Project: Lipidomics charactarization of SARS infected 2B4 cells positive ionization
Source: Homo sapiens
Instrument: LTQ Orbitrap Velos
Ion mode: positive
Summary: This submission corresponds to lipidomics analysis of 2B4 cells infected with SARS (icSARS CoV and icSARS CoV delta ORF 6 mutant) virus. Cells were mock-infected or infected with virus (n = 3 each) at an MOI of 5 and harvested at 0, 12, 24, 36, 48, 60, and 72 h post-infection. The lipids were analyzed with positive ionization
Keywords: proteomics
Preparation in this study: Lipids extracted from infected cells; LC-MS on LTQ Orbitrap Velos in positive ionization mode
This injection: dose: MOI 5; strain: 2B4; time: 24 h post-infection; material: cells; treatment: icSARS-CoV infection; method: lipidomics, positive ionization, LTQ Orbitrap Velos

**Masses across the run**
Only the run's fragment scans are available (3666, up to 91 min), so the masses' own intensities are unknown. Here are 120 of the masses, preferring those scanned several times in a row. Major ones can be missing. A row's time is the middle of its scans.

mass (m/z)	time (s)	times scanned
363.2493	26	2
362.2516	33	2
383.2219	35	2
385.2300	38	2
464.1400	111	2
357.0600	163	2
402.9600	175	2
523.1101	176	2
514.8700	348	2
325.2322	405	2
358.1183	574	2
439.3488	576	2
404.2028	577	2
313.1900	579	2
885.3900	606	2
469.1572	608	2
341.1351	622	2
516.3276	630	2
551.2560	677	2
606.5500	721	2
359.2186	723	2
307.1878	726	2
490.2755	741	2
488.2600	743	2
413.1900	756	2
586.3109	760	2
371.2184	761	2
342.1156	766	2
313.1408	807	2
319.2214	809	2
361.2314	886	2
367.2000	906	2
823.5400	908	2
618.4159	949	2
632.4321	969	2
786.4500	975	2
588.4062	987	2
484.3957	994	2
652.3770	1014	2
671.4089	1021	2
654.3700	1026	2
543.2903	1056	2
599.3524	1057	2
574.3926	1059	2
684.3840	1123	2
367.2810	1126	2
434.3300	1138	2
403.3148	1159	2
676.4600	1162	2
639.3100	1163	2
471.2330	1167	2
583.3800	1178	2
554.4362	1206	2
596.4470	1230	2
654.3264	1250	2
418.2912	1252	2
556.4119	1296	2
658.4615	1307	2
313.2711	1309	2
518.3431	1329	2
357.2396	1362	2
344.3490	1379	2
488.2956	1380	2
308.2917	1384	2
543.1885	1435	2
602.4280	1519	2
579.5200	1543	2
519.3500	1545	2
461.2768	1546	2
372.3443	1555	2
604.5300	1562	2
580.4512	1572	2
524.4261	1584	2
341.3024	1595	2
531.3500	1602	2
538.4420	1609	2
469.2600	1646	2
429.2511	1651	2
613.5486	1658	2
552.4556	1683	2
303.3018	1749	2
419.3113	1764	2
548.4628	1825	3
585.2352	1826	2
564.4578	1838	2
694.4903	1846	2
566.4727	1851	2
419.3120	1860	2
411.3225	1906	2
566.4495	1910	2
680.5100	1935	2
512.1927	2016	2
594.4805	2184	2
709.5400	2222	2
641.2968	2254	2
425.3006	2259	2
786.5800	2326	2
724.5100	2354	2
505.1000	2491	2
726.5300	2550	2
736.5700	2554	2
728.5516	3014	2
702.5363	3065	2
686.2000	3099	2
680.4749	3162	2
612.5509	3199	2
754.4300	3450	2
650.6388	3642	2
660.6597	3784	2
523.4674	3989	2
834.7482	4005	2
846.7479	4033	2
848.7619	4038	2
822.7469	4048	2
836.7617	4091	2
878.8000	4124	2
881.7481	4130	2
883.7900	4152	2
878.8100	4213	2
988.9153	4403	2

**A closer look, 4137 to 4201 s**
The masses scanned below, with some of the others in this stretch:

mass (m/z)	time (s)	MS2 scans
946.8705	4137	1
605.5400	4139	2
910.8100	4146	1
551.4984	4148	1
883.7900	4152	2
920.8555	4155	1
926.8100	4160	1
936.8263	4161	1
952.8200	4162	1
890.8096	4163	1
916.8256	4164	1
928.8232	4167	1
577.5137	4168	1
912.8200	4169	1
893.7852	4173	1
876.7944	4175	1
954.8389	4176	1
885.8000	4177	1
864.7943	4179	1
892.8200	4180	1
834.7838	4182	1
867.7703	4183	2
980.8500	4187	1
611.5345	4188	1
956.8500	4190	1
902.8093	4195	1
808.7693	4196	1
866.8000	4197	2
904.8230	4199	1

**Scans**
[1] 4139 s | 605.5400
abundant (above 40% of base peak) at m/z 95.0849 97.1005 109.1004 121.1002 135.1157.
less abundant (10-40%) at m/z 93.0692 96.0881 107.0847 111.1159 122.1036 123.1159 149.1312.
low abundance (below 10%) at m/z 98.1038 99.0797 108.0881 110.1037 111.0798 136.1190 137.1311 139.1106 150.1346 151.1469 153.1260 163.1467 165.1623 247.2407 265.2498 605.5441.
Fragments with one fitting formula: 135.1157 C10H15+, 121.1002 C9H13+, 109.1004 C8H13+, 97.1005 C7H13+, 95.0849 C7H11+. Formula: undetermined. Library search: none.

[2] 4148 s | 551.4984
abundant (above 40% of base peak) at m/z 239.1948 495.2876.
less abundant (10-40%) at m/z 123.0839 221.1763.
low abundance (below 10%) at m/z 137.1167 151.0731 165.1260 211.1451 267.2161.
The ion is C35H67O4+. A better scan would help confirm this.

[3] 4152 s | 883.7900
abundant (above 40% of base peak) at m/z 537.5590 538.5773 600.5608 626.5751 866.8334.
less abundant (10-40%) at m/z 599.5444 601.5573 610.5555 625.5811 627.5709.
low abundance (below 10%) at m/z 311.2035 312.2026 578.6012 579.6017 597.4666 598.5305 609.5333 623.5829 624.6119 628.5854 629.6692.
Best ion formula, uncertain: C57H104NO5+. What was isolated is the M+1 isotope of that ion.

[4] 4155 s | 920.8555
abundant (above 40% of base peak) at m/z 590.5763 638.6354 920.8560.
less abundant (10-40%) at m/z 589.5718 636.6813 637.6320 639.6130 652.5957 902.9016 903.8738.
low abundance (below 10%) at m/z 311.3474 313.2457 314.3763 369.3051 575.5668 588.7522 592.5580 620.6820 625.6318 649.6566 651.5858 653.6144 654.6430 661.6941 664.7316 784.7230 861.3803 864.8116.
Best ion formula, uncertain: C58H114NO6+.

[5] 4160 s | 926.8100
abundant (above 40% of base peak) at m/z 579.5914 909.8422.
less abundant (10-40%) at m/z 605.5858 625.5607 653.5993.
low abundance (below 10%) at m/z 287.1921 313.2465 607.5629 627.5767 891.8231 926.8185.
Best ion formula, uncertain: C59H108NO6+. A better scan would help confirm this.

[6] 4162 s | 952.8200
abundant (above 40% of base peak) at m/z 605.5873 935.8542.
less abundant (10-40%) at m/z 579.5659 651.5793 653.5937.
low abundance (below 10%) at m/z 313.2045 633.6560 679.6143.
Best ion formula, uncertain: C61H110NO6+. A better scan would help confirm this.

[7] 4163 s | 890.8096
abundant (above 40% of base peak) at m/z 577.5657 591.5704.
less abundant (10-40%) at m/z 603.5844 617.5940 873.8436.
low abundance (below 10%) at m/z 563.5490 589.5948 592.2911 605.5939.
Best ion formula, uncertain: C56H108NO6+. A better scan would help confirm this.

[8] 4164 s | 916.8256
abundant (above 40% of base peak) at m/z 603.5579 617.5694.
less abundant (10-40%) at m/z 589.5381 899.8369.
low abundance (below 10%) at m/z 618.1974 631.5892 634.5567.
Best ion formula, uncertain: C58H110NO6+. Confidence 0.79.

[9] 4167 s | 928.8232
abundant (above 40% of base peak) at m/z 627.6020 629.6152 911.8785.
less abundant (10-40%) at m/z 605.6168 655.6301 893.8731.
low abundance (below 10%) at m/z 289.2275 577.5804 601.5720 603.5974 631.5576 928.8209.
Best ion formula, uncertain: C59H110NO6+. Confidence 0.83. Class: Glycerolipids. A better scan would help confirm this.

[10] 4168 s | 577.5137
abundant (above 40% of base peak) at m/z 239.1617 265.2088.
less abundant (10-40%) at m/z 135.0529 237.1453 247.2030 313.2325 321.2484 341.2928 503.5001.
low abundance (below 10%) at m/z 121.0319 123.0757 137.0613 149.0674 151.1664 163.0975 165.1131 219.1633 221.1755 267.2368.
Best ion formula, uncertain: C37H69O4+. A better scan would help confirm this.

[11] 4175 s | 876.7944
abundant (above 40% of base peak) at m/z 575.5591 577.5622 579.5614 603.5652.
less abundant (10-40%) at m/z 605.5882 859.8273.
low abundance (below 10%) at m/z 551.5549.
Best ion formula, uncertain: C55H106NO6+.

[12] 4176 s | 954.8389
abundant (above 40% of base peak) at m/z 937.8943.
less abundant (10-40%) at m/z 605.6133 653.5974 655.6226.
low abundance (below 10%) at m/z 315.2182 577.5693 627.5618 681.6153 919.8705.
The ion is C61H112NO6+. A better scan would help confirm this. Some main peaks are unassigned, so the spectrum may be mixed.

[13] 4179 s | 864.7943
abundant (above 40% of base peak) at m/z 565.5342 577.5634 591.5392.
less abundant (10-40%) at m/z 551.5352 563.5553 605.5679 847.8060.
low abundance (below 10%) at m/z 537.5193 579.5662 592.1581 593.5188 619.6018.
Fragments: 551.5352 C36H71O3+, 537.5193 C35H69O3+. Best ion formula, uncertain: C54H106NO6+.

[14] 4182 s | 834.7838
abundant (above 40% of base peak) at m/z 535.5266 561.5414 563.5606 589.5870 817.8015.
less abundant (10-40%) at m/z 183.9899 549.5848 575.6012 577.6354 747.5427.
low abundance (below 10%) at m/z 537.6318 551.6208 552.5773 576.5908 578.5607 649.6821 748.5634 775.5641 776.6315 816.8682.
Assigned product ions: 649.6821 C44H89O2+, 589.5870 C40H77O2+. Best ion formula, uncertain: C53H104NO5+. Confidence 0.51.

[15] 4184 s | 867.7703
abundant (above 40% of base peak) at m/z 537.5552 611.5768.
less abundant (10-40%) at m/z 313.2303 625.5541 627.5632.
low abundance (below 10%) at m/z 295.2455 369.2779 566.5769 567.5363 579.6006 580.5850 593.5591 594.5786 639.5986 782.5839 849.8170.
Ion C57H103O5+, likely [M+H]+ of C57H102O5; structure open. A better scan would help confirm this. Confidence 0.70.

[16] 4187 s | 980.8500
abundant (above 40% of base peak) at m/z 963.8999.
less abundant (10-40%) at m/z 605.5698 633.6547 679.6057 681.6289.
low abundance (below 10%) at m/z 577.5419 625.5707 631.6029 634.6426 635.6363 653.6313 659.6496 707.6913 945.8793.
Best ion formula, uncertain: C63H112NO6+. What was isolated is the M+2 isotope of that ion.

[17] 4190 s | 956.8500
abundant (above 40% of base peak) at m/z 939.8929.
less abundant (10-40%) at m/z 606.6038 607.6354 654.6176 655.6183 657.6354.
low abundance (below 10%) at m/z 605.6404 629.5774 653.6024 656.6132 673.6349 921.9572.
Best ion formula, uncertain: C61H112NO6+. What was isolated is the M+2 isotope of that ion.

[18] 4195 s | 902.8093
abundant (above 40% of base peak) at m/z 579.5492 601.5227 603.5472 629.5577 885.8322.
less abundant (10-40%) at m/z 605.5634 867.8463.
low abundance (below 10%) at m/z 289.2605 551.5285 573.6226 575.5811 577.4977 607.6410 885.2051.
The ion is C57H108NO6+.

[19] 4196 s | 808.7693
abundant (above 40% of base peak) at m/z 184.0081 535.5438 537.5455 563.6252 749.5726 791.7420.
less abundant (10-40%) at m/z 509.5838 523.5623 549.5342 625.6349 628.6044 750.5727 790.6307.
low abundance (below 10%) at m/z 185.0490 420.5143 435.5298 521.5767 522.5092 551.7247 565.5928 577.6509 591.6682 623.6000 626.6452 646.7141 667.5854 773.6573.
Losses from the precursor: NH3 to 791.7420. Best ion formula, uncertain: C51H102NO5+.

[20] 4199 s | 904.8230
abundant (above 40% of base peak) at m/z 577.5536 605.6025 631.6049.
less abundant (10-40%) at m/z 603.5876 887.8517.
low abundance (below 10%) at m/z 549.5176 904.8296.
Best ion formula, uncertain: C57H110NO6+.

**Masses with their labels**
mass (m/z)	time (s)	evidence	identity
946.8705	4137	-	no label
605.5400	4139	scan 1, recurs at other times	no label (perhaps background, or a peak's tail)
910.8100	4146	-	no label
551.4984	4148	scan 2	probably C35H67O4+
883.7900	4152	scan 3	perhaps an isotope peak of C57H104NO5+
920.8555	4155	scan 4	tentatively C58H114NO6+
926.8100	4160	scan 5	tentatively C59H108NO6+
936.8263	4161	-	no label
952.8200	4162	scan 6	tentatively C61H110NO6+
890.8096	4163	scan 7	tentatively C56H108NO6+
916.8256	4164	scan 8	tentatively C58H110NO6+
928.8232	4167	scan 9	tentatively C59H110NO6+
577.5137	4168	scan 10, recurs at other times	tentatively C37H69O4+ (perhaps background, or a peak's tail)
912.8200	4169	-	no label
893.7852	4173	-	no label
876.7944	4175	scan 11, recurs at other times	tentatively C55H106NO6+ (perhaps background, or a peak's tail)
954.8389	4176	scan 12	probably C61H112NO6+ (the spectrum may be mixed)
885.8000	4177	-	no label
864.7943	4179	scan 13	tentatively C54H106NO6+
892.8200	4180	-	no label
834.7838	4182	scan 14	tentatively C53H104NO5+
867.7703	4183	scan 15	probably C57H102O5 [M+H]+
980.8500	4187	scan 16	perhaps an isotope peak of C63H112NO6+
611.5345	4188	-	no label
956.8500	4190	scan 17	perhaps an isotope peak of C61H112NO6+
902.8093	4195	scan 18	probably C57H108NO6+
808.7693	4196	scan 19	tentatively C51H102NO5+
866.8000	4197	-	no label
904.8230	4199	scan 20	tentatively C57H110NO6+